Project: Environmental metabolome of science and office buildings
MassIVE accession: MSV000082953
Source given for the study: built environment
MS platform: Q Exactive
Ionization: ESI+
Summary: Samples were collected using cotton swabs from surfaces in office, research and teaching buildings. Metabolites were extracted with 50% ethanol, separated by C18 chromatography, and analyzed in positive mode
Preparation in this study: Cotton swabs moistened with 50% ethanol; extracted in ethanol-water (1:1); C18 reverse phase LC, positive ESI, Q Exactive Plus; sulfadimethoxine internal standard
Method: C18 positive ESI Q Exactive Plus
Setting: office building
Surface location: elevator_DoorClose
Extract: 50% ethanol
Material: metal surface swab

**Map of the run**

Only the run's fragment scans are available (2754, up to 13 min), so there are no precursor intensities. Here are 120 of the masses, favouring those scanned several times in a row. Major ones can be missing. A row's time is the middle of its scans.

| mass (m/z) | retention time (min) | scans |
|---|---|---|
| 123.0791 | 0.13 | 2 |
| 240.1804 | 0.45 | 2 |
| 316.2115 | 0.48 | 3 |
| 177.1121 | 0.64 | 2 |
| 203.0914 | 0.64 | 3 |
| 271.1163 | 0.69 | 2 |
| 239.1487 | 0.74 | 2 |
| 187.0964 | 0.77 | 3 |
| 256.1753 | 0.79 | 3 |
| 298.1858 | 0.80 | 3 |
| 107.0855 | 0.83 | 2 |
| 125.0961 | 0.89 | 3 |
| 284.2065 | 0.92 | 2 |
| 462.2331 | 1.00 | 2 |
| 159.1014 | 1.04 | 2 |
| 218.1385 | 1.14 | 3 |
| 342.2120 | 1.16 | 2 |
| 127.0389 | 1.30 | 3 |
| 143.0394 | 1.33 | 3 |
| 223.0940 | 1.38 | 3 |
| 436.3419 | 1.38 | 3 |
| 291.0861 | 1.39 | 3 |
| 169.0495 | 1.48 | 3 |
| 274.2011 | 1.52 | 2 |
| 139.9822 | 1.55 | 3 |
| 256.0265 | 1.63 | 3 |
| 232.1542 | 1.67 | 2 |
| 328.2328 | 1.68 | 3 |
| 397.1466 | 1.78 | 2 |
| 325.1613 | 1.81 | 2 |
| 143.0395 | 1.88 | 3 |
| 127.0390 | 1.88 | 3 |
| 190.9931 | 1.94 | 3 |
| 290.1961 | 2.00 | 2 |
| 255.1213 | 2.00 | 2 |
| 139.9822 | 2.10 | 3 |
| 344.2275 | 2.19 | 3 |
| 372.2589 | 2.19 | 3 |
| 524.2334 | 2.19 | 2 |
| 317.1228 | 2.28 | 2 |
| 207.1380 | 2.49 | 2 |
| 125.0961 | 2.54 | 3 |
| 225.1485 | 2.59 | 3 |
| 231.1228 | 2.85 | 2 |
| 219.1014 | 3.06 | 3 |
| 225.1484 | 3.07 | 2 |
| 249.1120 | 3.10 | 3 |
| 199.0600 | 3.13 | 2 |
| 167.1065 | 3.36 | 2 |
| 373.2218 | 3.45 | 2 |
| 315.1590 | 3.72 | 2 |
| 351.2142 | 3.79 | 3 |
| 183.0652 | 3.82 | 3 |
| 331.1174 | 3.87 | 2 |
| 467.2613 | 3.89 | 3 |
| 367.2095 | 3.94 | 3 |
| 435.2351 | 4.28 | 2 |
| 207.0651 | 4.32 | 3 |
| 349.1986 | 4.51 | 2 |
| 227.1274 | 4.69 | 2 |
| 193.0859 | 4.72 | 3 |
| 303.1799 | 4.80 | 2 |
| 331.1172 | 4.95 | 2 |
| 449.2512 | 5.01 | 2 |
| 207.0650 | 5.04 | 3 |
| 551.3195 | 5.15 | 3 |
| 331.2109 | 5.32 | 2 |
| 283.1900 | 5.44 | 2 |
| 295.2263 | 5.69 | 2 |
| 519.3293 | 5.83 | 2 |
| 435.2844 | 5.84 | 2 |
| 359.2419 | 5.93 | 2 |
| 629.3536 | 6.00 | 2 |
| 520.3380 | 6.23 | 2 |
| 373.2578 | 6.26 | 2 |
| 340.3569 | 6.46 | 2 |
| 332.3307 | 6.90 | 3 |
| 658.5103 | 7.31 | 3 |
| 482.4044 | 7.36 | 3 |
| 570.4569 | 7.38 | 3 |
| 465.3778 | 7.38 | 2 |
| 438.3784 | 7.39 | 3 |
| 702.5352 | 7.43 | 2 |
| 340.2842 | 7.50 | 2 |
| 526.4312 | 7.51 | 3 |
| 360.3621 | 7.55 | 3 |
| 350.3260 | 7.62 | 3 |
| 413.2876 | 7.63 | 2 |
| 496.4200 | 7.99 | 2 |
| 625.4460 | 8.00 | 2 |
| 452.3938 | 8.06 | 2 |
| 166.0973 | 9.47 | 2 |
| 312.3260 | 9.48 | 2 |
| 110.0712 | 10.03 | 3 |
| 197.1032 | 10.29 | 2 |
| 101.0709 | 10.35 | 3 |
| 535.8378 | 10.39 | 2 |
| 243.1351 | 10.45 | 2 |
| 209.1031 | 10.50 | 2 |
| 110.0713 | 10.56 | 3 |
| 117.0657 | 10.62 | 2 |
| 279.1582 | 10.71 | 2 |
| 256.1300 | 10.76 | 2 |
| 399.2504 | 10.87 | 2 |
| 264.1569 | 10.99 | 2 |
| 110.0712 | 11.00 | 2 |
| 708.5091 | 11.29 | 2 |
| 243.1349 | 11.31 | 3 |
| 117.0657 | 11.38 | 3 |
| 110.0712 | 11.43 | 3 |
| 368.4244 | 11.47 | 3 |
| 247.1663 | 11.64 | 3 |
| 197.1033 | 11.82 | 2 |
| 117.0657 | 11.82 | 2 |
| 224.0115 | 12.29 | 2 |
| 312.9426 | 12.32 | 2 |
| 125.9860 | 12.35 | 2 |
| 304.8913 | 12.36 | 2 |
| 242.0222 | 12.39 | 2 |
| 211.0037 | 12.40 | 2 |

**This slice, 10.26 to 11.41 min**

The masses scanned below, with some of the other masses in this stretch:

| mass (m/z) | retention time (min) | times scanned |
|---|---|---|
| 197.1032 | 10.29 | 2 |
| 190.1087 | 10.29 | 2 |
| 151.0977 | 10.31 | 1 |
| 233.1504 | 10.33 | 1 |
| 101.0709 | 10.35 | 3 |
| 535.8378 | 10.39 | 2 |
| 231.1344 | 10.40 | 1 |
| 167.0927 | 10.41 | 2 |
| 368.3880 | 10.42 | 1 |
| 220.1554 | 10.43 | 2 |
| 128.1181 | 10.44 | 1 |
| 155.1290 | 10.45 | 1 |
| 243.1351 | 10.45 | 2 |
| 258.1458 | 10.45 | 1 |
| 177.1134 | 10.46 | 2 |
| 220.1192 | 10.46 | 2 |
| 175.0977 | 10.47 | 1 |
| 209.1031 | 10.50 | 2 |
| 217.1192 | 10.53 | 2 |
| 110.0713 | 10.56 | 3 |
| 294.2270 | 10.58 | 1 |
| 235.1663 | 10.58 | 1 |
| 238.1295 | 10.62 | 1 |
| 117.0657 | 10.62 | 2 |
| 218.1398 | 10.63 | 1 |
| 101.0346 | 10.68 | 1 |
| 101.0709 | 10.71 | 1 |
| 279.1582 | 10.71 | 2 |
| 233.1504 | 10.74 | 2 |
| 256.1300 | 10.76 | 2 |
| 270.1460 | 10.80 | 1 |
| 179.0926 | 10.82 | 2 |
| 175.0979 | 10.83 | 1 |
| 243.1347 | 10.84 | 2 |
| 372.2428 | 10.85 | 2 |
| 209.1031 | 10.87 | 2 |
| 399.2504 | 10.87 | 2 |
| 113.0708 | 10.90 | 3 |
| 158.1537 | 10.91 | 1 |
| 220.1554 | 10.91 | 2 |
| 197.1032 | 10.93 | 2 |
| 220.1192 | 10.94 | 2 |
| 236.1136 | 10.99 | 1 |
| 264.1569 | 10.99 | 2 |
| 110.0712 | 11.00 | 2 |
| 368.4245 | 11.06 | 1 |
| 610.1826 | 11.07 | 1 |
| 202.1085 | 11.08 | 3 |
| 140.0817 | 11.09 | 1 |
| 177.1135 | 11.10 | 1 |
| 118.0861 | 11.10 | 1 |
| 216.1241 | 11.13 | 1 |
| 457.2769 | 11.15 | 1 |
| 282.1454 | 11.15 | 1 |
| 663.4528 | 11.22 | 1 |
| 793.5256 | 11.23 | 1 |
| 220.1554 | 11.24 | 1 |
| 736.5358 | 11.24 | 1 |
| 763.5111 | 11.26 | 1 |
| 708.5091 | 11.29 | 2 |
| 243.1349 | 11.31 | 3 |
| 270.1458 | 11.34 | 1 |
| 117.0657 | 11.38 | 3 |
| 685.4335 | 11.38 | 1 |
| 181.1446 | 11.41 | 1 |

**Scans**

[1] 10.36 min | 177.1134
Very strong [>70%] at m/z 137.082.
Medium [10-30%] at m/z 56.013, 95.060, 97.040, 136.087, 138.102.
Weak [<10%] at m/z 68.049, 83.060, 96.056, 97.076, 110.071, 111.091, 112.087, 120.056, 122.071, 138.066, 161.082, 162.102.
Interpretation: Ion formula C9H13N4+; adduct and structure open. Possibly formed in the source.
Peaks: 68.049 = C4H6N+; 83.060 = C4H7N2+ loss of C5H6N2; 95.060 = C5H7N2+ loss of C4H6N2; 96.056 = C4H6N3+ loss of C5H7N; 97.076 = C5H9N2+ loss of C4H4N2; 110.071 = C5H8N3+ loss of C4H5N; 111.091 = C6H11N2+ loss of C3H2N2; 112.087 = C5H10N3+ loss of C4H3N; 120.056 = C6H6N3+ loss of C3H7N; 122.071 = C6H8N3+ loss of C3H5N; 136.087 = C7H10N3+ loss of C2H3N; 137.082 = C6H9N4+ loss of C3H4; 138.102 = C7H12N3+ loss of C2HN; 161.082 = C8H9N4+ loss of CH4

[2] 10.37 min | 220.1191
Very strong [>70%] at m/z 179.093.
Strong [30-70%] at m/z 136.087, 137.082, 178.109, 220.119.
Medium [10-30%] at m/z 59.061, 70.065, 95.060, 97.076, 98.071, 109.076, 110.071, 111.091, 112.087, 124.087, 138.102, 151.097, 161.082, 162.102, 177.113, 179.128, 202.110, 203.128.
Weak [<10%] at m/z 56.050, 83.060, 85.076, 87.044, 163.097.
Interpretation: Tentative composition C10H14N5O+.
Peaks: 56.050 = C3H6N+; 59.061 = C2H7N2+; 70.065 = C4H8N+; 83.060 = C4H7N2+; 85.076 = C4H9N2+; 95.060 = C5H7N2+; 97.076 = C5H9N2+; 98.071 = C4H8N3+; 109.076 = C6H9N2+; 110.071 = C5H8N3+; 111.091 = C6H11N2+; 112.087 = C5H10N3+; 124.087 = C6H10N3+ loss of C4H4N2O; 136.087 = C7H10N3+ loss of C3H4N2O; 137.082 = C6H9N4+ loss of C4H5NO; 138.102 = C7H12N3+ loss of C3H2N2O; 151.097 = C7H11N4+ loss of C3H3NO; 161.082 = C8H9N4+ loss of C2H5NO; 162.102 = C9H12N3+ loss of CH2N2O; 163.097 = C8H11N4+ loss of C2H3NO; 178.109 = C8H12N5+ loss of C2H2O; 179.093 = C8H11N4O+ loss of C2H3N; 220.119 = C10H14N5O+ (precursor)

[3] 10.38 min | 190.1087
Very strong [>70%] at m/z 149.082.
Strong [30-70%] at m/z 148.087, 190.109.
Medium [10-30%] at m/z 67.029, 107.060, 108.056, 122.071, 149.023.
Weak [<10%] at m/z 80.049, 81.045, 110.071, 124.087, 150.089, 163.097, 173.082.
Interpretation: Ion formula C9H12N5+; adduct and structure open.
Peaks: 67.029 = C3H3N2+; 80.049 = C5H6N+; 81.045 = C4H5N2+; 107.060 = C6H7N2+ loss of C3H5N3; 108.056 = C5H6N3+ loss of C4H6N2; 110.071 = C5H8N3+ loss of C4H4N2; 122.071 = C6H8N3+ loss of C3H4N2; 124.087 = C6H10N3+ loss of C3H2N2; 148.087 = C8H10N3+ loss of CH2N2; 149.082 = C7H9N4+ loss of C2H3N; 163.097 = C8H11N4+ loss of HCN; 173.082 = C9H9N4+ loss of NH3; 190.109 = C9H12N5+ (precursor)

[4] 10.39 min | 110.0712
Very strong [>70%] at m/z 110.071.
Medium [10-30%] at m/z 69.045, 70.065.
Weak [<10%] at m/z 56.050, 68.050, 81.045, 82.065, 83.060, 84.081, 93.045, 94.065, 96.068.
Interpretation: Ion formula C5H8N3+; adduct and structure open.
Peaks: 56.050 = C3H6N+ loss of C2H2N2; 68.050 = C4H6N+ loss of CH2N2; 69.045 = C3H5N2+ loss of C2H3N; 70.065 = C4H8N+ loss of CN2; 81.045 = C4H5N2+ loss of CH3N; 83.060 = C4H7N2+ loss of HCN; 93.045 = C5H5N2+ loss of NH3; 110.071 = C5H8N3+ (precursor)

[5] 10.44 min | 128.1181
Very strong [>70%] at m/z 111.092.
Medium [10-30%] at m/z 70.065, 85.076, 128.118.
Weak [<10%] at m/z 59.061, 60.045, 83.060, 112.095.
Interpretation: Ion formula C6H14N3+; adduct and structure open.
Peaks: 59.061 = C2H7N2+ loss of C4H7N; 70.065 = C4H8N+ loss of C2H6N2; 83.060 = C4H7N2+ loss of C2H7N; 85.076 = C4H9N2+ loss of C2H5N; 111.092 = C6H11N2+ loss of NH3; 128.118 = C6H14N3+ (precursor)
Ranked candidates for C6H13N3 [M+H]+: 2-(2-methyl-4,5-dihydroimidazol-1-yl)ethanamine, CC1=NCCN1CCN 0.10; other 0.90

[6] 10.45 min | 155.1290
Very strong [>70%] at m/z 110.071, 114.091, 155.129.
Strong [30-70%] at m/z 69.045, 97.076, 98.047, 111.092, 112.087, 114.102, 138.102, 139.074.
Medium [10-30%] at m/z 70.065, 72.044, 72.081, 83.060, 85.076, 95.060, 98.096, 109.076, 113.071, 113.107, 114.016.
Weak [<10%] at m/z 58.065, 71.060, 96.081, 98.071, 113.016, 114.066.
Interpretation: Ion formula C7H15N4+; adduct and structure open.
Peaks: 58.065 = C3H8N+ loss of C4H7N3; 69.045 = C3H5N2+ loss of C4H10N2; 70.065 = C4H8N+ loss of C3H7N3; 71.060 = C3H7N2+ loss of C4H8N2; 72.081 = C4H10N+ loss of C3H5N3; 83.060 = C4H7N2+ loss of C3H8N2; 85.076 = C4H9N2+ loss of C3H6N2; 95.060 = C5H7N2+ loss of C2H8N2; 96.081 = C6H10N+ loss of CH5N3; 97.076 = C5H9N2+ loss of C2H6N2; 98.071 = C4H8N3+ loss of C3H7N; 98.096 = C6H12N+ loss of CH3N3; 109.076 = C6H9N2+ loss of CH6N2; 110.071 = C5H8N3+ loss of C2H7N; 111.092 = C6H11N2+ loss of CH4N2; 112.087 = C5H10N3+ loss of C2H5N; 113.107 = C6H13N2+ loss of CH2N2; 114.102 = C5H12N3+ loss of C2H3N; 138.102 = C7H12N3+ loss of NH3; 155.129 = C7H15N4+ (precursor)

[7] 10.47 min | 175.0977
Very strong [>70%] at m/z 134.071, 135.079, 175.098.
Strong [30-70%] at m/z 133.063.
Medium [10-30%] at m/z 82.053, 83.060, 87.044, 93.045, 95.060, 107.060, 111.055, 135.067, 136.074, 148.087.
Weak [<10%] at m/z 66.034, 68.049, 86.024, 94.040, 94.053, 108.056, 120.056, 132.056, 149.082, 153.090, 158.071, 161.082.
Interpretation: Ion formula C9H11N4+; adduct and structure open.
Peaks: 66.034 = C4H4N+; 68.049 = C4H6N+; 83.060 = C4H7N2+ loss of C5H4N2; 93.045 = C5H5N2+ loss of C4H6N2; 94.040 = C4H4N3+ loss of C5H7N; 95.060 = C5H7N2+ loss of C4H4N2; 107.060 = C6H7N2+ loss of C3H4N2; 108.056 = C5H6N3+ loss of C4H5N; 120.056 = C6H6N3+ loss of C3H5N; 132.056 = C7H6N3+ loss of C2H5N; 133.063 = C7H7N3+•; 134.071 = C7H8N3+ loss of C2H3N; 135.067 = C6H7N4+ loss of C3H4; 135.079 = C7H9N3+•; 136.074 = C6H8N4+•; 148.087 = C8H10N3+ loss of HCN; 149.082 = C7H9N4+ loss of C2H2; 158.071 = C9H8N3+ loss of NH3; 161.082 = C8H9N4+ loss of CH2; 175.098 = C9H11N4+ (precursor)

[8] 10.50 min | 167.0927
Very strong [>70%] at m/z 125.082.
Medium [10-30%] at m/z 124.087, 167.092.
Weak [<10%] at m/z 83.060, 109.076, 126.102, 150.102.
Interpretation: C7H11N4O+; most likely C7H10N4O as [M+H]+. No structure assigned. Class: Organonitrogen compounds.
Peaks: 83.060 = C4H7N2+ loss of C3H4N2O; 109.076 = C6H9N2+ loss of CH2N2O; 124.087 = C6H10N3+ loss of HNCO; 125.082 = C5H9N4+ loss of C2H2O; 167.092 = C7H11N4O+ (precursor)
Ranked candidates for C7H10N4O [M+H]+: CC(=O)Nc1nc(C)nc(C)n1 (in silico) 0.06; CC(=O)Nc1nnc(C)c(C)n1 (in silico) 0.05; N-[6-(methylamino)pyrimidin-4-yl]acetamide, CNc1cc(NC(C)=O)ncn1 0.04; other 0.85

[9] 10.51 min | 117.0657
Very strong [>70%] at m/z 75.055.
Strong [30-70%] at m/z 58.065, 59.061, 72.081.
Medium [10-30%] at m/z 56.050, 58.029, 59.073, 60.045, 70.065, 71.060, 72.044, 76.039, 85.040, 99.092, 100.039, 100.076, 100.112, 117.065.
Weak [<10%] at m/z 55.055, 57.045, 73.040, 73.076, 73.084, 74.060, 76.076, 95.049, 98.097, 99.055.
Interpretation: C4H9N2O2+; most likely C4H8N2O2 as [M+H]+. No structure assigned.
Peaks: 56.050 = C3H6N+ loss of CH3NO2; 57.045 = C2H5N2+ loss of C2H4O2; 58.029 = C2H4NO+ loss of C2H5NO; 58.065 = C3H8N+ loss of CHNO2; 59.061 = C2H7N2+ loss of C2H2O2; 60.045 = C2H6NO+ loss of C2H3NO; 71.060 = C3H7N2+ loss of CH2O2; 72.044 = C3H6NO+ loss of CH3NO; 73.040 = C2H5N2O+ loss of C2H4O; 73.076 = C3H9N2+ loss of CO2; 74.060 = C3H8NO+ loss of HNCO; 75.055 = C2H7N2O+ loss of C2H2O; 76.039 = C2H6NO2+ loss of C2H3N; 85.040 = C3H5N2O+ loss of CH4O; 99.055 = C4H7N2O+ loss of H2O; 100.039 = C4H6NO2+ loss of NH3; 117.065 = C4H9N2O2+ (precursor)

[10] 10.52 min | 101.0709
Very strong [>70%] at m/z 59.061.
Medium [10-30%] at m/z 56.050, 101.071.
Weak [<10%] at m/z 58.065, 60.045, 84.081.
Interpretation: C4H9N2O+; most likely C4H8N2O as [M+H]+. No structure assigned.
Peaks: 56.050 = C3H6N+ loss of CH3NO; 58.065 = C3H8N+ loss of HNCO; 59.061 = C2H7N2+ loss of C2H2O; 60.045 = C2H6NO+ loss of C2H3N; 101.071 = C4H9N2O+ (precursor)

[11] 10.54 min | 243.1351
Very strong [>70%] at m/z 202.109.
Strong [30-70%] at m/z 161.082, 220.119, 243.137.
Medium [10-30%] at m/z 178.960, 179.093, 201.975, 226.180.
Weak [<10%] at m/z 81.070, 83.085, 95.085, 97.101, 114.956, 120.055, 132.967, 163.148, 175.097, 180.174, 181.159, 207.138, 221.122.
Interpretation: Ion formula C12H15N6+; adduct and structure open. This ion alone may not settle the call.
Peaks: 81.070 = C6H9+; 83.085 = C6H11+; 95.085 = C7H11+; 120.055 = C6H6N3+; 161.082 = C8H9N4+ loss of C4H6N2; 175.097 = C9H11N4+ loss of C3H4N2; 202.109 = C10H12N5+ loss of C2H3N; 243.137 = C12H15N6+ (precursor)

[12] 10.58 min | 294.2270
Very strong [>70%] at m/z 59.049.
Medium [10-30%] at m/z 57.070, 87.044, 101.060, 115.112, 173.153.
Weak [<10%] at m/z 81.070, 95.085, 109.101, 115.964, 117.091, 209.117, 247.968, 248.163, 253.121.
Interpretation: C14H32NO5+; most likely C14H28O5 as [M+NH4]+. No structure assigned.
Peaks: 57.070 = C4H9+; 59.049 = C3H7O+; 81.070 = C6H9+; 87.044 = C4H7O2+; 95.085 = C7H11+; 101.060 = C5H9O2+; 109.101 = C8H13+; 115.112 = C7H15O+; 117.091 = C6H13O2+; 173.153 = C10H21O2+

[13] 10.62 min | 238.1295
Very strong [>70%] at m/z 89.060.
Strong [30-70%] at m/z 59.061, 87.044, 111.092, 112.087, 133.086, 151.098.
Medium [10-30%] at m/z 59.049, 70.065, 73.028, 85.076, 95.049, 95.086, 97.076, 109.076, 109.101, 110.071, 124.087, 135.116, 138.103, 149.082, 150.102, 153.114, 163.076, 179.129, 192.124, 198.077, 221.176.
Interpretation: Ion formula C10H16N5O2+; adduct and structure open. This ion alone may not settle the call.
Peaks: 59.049 = C3H7O+; 59.061 = C2H7N2+; 70.065 = C4H8N+; 73.028 = C3H5O2+; 85.076 = C4H9N2+; 87.044 = C4H7O2+; 95.049 = C6H7O+; 95.086 = C7H11+; 97.076 = C5H9N2+; 109.076 = C6H9N2+; 110.071 = C5H8N3+; 111.092 = C6H11N2+; 112.087 = C5H10N3+; 124.087 = C6H10N3+; 138.103 = C7H12N3+; 149.082 = C7H9N4+ loss of C3H7NO2; 150.102 = C8H12N3+ loss of C2H4N2O2; 151.098 = C7H11N4+ loss of C3H5NO2; 153.114 = C7H13N4+ loss of C3H3NO2; 179.129 = C9H15N4+ loss of CHNO2; 192.124 = C9H14N5+ loss of CH2O2

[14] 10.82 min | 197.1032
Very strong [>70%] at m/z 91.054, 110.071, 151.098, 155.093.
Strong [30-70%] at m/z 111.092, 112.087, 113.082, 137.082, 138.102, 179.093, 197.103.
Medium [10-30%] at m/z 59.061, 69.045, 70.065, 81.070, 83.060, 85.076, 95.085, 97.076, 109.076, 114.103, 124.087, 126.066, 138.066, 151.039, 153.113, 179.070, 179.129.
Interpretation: Ion formula C8H13N4O2+; adduct and structure open.
Peaks: 59.061 = C2H7N2+; 69.045 = C3H5N2+; 70.065 = C4H8N+; 81.070 = C6H9+; 83.060 = C4H7N2+; 85.076 = C4H9N2+; 97.076 = C5H9N2+; 109.076 = C6H9N2+ loss of C2H4N2O2; 110.071 = C5H8N3+ loss of C3H5NO2; 111.092 = C6H11N2+ loss of C2H2N2O2; 112.087 = C5H10N3+ loss of C3H3NO2; 113.082 = C4H9N4+ loss of C4H4O2; 114.103 = C5H12N3+ loss of C3HNO2; 124.087 = C6H10N3+ loss of C2H3NO2; 126.066 = C5H8N3O+ loss of C3H5NO; 137.082 = C6H9N4+ loss of C2H4O2; 138.066 = C6H8N3O+ loss of C2H5NO; 138.102 = C7H12N3+ loss of CHNO2; 151.098 = C7H11N4+ loss of CH2O2; 153.113 = C7H13N4+ loss of CO2; 155.093 = C6H11N4O+ loss of C2H2O; 179.093 = C8H11N4O+ loss of H2O; 197.103 = C8H13N4O2+ (precursor)

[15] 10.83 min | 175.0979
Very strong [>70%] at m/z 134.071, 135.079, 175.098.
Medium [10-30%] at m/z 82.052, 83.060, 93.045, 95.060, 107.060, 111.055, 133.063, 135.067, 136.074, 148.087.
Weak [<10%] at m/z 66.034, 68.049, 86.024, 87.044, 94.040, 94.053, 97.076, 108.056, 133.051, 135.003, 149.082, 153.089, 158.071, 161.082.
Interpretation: Ion formula C9H11N4+; adduct and structure open.
Peaks: 66.034 = C4H4N+; 68.049 = C4H6N+; 83.060 = C4H7N2+ loss of C5H4N2; 93.045 = C5H5N2+ loss of C4H6N2; 94.040 = C4H4N3+ loss of C5H7N; 95.060 = C5H7N2+ loss of C4H4N2; 97.076 = C5H9N2+ loss of C4H2N2; 107.060 = C6H7N2+ loss of C3H4N2; 108.056 = C5H6N3+ loss of C4H5N; 133.051 = C6H5N4+ loss of C3H6; 133.063 = C7H7N3+•; 134.071 = C7H8N3+ loss of C2H3N; 135.067 = C6H7N4+ loss of C3H4; 135.079 = C7H9N3+•; 136.074 = C6H8N4+•; 148.087 = C8H10N3+ loss of HCN; 149.082 = C7H9N4+ loss of C2H2; 158.071 = C9H8N3+ loss of NH3; 161.082 = C8H9N4+ loss of CH2; 175.098 = C9H11N4+ (precursor)

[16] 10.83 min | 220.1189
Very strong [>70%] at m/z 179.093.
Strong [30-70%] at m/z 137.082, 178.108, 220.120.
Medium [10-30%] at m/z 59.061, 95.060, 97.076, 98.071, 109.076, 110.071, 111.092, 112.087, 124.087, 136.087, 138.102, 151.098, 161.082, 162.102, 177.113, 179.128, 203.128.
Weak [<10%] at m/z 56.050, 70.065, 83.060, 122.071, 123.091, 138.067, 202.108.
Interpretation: Tentative composition C10H14N5O+.
Peaks: 56.050 = C3H6N+; 59.061 = C2H7N2+; 70.065 = C4H8N+; 83.060 = C4H7N2+; 95.060 = C5H7N2+; 97.076 = C5H9N2+; 98.071 = C4H8N3+; 109.076 = C6H9N2+; 110.071 = C5H8N3+; 111.092 = C6H11N2+; 112.087 = C5H10N3+; 122.071 = C6H8N3+ loss of C4H6N2O; 123.091 = C7H11N2+ loss of C3H3N3O; 124.087 = C6H10N3+ loss of C4H4N2O; 136.087 = C7H10N3+ loss of C3H4N2O; 137.082 = C6H9N4+ loss of C4H5NO; 138.067 = C6H8N3O+ loss of C4H6N2; 138.102 = C7H12N3+ loss of C3H2N2O; 151.098 = C7H11N4+ loss of C3H3NO; 161.082 = C8H9N4+ loss of C2H5NO; 162.102 = C9H12N3+ loss of CH2N2O; 178.108 = C8H12N5+ loss of C2H2O; 179.093 = C8H11N4O+ loss of C2H3N; 202.108 = C10H12N5+ loss of H2O; 220.120 = C10H14N5O+ (precursor)

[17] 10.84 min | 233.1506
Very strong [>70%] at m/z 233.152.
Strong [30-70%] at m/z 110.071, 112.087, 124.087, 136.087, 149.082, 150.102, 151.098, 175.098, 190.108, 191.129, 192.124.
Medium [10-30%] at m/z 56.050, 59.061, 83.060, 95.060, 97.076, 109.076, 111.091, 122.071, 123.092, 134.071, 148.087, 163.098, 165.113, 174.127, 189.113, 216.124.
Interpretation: Ion formula C11H17N6+; adduct and structure open. This ion alone may not settle the call.
Peaks: 56.050 = C3H6N+; 59.061 = C2H7N2+; 83.060 = C4H7N2+; 95.060 = C5H7N2+; 97.076 = C5H9N2+; 109.076 = C6H9N2+; 110.071 = C5H8N3+; 111.091 = C6H11N2+; 112.087 = C5H10N3+; 122.071 = C6H8N3+; 123.092 = C7H11N2+; 124.087 = C6H10N3+; 134.071 = C7H8N3+ loss of C4H9N3; 136.087 = C7H10N3+ loss of C4H7N3; 148.087 = C8H10N3+ loss of C3H7N3; 149.082 = C7H9N4+ loss of C4H8N2; 150.102 = C8H12N3+ loss of C3H5N3; 151.098 = C7H11N4+ loss of C4H6N2; 163.098 = C8H11N4+ loss of C3H6N2; 165.113 = C8H13N4+ loss of C3H4N2; 175.098 = C9H11N4+ loss of C2H6N2; 189.113 = C10H13N4+ loss of CH4N2; 190.108 = C9H12N5+ loss of C2H5N; 191.129 = C10H15N4+ loss of CH2N2; 192.124 = C9H14N5+ loss of C2H3N; 216.124 = C11H14N5+ loss of NH3; 233.152 = C11H17N6+ (precursor)

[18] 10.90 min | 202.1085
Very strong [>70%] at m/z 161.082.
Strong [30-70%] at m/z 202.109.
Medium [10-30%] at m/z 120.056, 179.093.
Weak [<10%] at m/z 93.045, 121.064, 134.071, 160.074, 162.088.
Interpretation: Ion formula C10H12N5+; adduct and structure open.
Peaks: 93.045 = C5H5N2+; 120.056 = C6H6N3+ loss of C4H6N2; 134.071 = C7H8N3+ loss of C3H4N2; 161.082 = C8H9N4+ loss of C2H3N; 202.109 = C10H12N5+ (precursor)

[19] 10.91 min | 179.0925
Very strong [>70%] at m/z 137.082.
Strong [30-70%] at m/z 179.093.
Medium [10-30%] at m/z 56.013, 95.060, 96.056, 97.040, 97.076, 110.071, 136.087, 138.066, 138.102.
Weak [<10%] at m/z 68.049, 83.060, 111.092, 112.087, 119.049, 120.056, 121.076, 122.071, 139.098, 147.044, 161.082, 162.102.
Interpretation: Ion formula C8H11N4O+; adduct and structure open.
Peaks: 56.013 = C2H2NO+; 68.049 = C4H6N+; 83.060 = C4H7N2+ loss of C4H4N2O; 95.060 = C5H7N2+ loss of C3H4N2O; 96.056 = C4H6N3+ loss of C4H5NO; 97.040 = C4H5N2O+ loss of C4H6N2; 97.076 = C5H9N2+ loss of C3H2N2O; 110.071 = C5H8N3+ loss of C3H3NO; 111.092 = C6H11N2+ loss of C2N2O; 112.087 = C5H10N3+ loss of C3HNO; 120.056 = C6H6N3+ loss of C2H5NO; 121.076 = C7H9N2+ loss of CH2N2O; 122.071 = C6H8N3+ loss of C2H3NO; 136.087 = C7H10N3+ loss of HNCO; 137.082 = C6H9N4+ loss of C2H2O; 138.066 = C6H8N3O+ loss of C2H3N; 161.082 = C8H9N4+ loss of H2O; 179.093 = C8H11N4O+ (precursor)

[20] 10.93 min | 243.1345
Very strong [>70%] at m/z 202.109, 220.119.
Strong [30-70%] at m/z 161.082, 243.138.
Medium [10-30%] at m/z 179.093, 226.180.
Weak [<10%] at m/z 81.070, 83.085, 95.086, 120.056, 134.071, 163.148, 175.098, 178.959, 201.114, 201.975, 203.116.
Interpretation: Ion formula C12H15N6+; adduct and structure open. This ion alone may not settle the call.
Peaks: 81.070 = C6H9+; 83.085 = C6H11+; 95.086 = C7H11+; 120.056 = C6H6N3+; 134.071 = C7H8N3+; 161.082 = C8H9N4+ loss of C4H6N2; 175.098 = C9H11N4+ loss of C3H4N2; 201.114 = C11H13N4+ loss of CH2N2; 202.109 = C10H12N5+ loss of C2H3N

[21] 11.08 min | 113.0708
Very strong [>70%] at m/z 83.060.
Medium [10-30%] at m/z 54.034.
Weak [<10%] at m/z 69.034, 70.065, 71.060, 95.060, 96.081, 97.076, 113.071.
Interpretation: Ion formula C5H9N2O+; adduct and structure open.
Peaks: 54.034 = C3H4N+ loss of C2H5NO; 69.034 = C4H5O+ loss of CH4N2; 70.065 = C4H8N+ loss of HNCO; 71.060 = C3H7N2+ loss of C2H2O; 83.060 = C4H7N2+ loss of CH2O; 95.060 = C5H7N2+ loss of H2O; 113.071 = C5H9N2O+ (precursor)

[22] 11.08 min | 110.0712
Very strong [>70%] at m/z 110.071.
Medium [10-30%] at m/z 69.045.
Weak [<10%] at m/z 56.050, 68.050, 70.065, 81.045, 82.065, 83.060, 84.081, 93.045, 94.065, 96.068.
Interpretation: Ion formula C5H8N3+; adduct and structure open.
Peaks: 56.050 = C3H6N+ loss of C2H2N2; 68.050 = C4H6N+ loss of CH2N2; 69.045 = C3H5N2+ loss of C2H3N; 70.065 = C4H8N+ loss of CN2; 81.045 = C4H5N2+ loss of CH3N; 83.060 = C4H7N2+ loss of HCN; 93.045 = C5H5N2+ loss of NH3; 110.071 = C5H8N3+ (precursor)

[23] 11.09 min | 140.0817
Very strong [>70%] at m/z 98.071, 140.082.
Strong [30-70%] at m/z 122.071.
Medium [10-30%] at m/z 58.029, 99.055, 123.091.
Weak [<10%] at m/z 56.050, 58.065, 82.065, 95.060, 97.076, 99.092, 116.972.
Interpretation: C6H10N3O+; most likely C6H9N3O as [M+H]+. No structure assigned.
Peaks: 56.050 = C3H6N+ loss of C3H4N2O; 58.029 = C2H4NO+ loss of C4H6N2; 58.065 = C3H8N+ loss of C3H2N2O; 82.065 = C5H8N+ loss of CH2N2O; 95.060 = C5H7N2+ loss of CH3NO; 97.076 = C5H9N2+ loss of HNCO; 98.071 = C4H8N3+ loss of C2H2O; 99.055 = C4H7N2O+ loss of C2H3N; 122.071 = C6H8N3+ loss of H2O; 140.082 = C6H10N3O+ (precursor)

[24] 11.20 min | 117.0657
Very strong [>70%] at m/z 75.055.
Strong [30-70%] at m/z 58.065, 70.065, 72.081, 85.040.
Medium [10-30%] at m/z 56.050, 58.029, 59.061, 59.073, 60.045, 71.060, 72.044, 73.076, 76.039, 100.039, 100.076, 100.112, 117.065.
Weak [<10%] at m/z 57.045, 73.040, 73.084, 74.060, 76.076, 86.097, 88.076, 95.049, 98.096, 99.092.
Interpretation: C4H9N2O2+; most likely C4H8N2O2 as [M+H]+. No structure assigned.
Peaks: 56.050 = C3H6N+ loss of CH3NO2; 57.045 = C2H5N2+ loss of C2H4O2; 58.029 = C2H4NO+ loss of C2H5NO; 58.065 = C3H8N+ loss of CHNO2; 59.061 = C2H7N2+ loss of C2H2O2; 60.045 = C2H6NO+ loss of C2H3NO; 71.060 = C3H7N2+ loss of CH2O2; 72.044 = C3H6NO+ loss of CH3NO; 73.040 = C2H5N2O+ loss of C2H4O; 73.076 = C3H9N2+ loss of CO2; 74.060 = C3H8NO+ loss of HNCO; 75.055 = C2H7N2O+ loss of C2H2O; 76.039 = C2H6NO2+ loss of C2H3N; 85.040 = C3H5N2O+ loss of CH4O; 100.039 = C4H6NO2+ loss of NH3; 117.065 = C4H9N2O2+ (precursor)
Ranked candidates for C4H8N2O2 [M+H]+: CC(=O)NNC(C)=O 0.11; N-Acetylglycinamide, CC(=O)NCC(N)=O 0.04; other 0.85

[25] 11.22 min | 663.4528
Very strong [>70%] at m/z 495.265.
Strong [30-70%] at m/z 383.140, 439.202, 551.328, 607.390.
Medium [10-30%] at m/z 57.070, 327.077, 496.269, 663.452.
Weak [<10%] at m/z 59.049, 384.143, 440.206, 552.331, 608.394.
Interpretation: Neutral formula C42H63O4P ([M+H]+); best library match Tris(2,4-di-tert-butylphenyl)phosphate, SMILES CC(C)(C)c1ccc(OP(=O)(Oc2ccc(C(C)(C)C)cc2C(C)(C)C)Oc2ccc(C(C)(C)C)cc2C(C)(C)C)c(C(C)(C)C)c1. (Organic acids and derivatives > Organic phosphoric acids and derivatives).
Peaks: 327.077 = C18H16O4P+; 383.140 = C22H24O4P+; 439.202 = C26H32O4P+; 495.265 = C30H40O4P+; 551.328 = C34H48O4P+; 607.390 = C38H56O4P+ loss of C4H8; 663.452 = C42H64O4P+ (precursor)

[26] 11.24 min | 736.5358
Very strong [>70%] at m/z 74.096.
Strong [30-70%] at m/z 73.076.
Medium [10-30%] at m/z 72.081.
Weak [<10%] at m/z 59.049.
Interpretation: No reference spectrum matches. No confident formula. By mass alone: 74.096 C4H12N+, 73.076 C3H9N2+, 72.081 C4H10N+, 59.049 C3H7O+.

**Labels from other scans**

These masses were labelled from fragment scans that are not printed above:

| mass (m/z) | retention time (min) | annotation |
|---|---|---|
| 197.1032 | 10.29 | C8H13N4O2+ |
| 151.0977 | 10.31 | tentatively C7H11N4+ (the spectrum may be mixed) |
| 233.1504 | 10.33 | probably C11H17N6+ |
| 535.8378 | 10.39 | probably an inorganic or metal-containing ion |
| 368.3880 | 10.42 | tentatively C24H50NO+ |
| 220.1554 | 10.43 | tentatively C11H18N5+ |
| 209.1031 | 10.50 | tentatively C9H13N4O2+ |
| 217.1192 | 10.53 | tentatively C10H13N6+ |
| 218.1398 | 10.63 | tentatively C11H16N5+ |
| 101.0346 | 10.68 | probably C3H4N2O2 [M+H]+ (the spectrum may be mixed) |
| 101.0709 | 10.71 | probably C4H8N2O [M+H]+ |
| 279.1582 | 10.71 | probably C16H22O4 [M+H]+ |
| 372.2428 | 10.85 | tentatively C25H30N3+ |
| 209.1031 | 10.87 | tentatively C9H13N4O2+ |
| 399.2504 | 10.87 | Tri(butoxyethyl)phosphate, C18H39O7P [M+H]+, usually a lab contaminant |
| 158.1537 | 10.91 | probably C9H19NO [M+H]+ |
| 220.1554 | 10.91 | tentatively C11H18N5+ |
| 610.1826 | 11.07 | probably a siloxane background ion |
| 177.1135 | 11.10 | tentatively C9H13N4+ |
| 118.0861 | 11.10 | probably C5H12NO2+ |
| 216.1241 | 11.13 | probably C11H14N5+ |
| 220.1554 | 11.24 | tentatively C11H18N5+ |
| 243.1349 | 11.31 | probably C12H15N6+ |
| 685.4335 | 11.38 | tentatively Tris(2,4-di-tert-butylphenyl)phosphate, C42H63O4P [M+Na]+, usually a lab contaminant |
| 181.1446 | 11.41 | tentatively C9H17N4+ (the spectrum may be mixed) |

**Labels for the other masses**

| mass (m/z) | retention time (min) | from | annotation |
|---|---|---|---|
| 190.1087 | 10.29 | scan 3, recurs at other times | C9H12N5+ (perhaps background, or a peak's tail) |
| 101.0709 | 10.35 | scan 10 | probably C4H8N2O [M+H]+ |
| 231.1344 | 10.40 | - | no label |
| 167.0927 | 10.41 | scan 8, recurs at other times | probably C7H10N4O [M+H]+ (perhaps background, or a peak's tail) |
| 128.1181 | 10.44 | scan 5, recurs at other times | C6H14N3+ (perhaps background, or a peak's tail) |
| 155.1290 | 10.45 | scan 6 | C7H15N4+ |
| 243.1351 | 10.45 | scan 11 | probably C12H15N6+ |
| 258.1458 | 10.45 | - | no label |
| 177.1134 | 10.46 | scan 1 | probably C9H13N4+ |
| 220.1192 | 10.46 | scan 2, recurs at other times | tentatively C10H14N5O+ (perhaps background, or a peak's tail) |
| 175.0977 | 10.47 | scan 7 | C9H11N4+ |
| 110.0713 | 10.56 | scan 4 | C5H8N3+ |
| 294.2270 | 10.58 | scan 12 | probably C14H28O5 [M+NH4]+ |
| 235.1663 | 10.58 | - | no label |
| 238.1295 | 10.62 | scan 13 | probably C10H16N5O2+ |
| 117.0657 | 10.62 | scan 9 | probably C4H8N2O2 [M+H]+ |
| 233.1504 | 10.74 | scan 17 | probably C11H17N6+ |
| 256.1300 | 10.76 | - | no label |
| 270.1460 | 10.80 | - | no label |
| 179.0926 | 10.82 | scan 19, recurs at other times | C8H11N4O+ (perhaps background, or a peak's tail) |
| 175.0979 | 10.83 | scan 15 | C9H11N4+ |
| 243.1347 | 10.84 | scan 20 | probably C12H15N6+ |
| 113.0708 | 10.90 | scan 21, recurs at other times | C5H9N2O+ (perhaps background, or a peak's tail) |
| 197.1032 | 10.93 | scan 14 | C8H13N4O2+ |
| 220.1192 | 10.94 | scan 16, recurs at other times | tentatively C10H14N5O+ (perhaps background, or a peak's tail) |
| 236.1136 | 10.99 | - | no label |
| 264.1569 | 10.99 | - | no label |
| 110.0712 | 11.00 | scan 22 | C5H8N3+ |
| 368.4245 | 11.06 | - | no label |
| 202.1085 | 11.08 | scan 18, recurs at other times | C10H12N5+ (perhaps background, or a peak's tail) |
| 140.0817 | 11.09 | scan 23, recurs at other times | probably C6H9N3O [M+H]+ (perhaps background, or a peak's tail) |
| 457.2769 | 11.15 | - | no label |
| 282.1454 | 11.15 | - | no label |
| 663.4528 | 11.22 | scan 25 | putatively Tris(2,4-di-tert-butylphenyl)phosphate, C42H63O4P [M+H]+, usually a lab contaminant |
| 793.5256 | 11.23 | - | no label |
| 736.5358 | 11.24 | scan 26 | no label |
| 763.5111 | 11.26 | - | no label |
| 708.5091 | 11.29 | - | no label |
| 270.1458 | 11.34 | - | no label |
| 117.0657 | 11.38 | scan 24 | probably C4H8N2O2 [M+H]+ |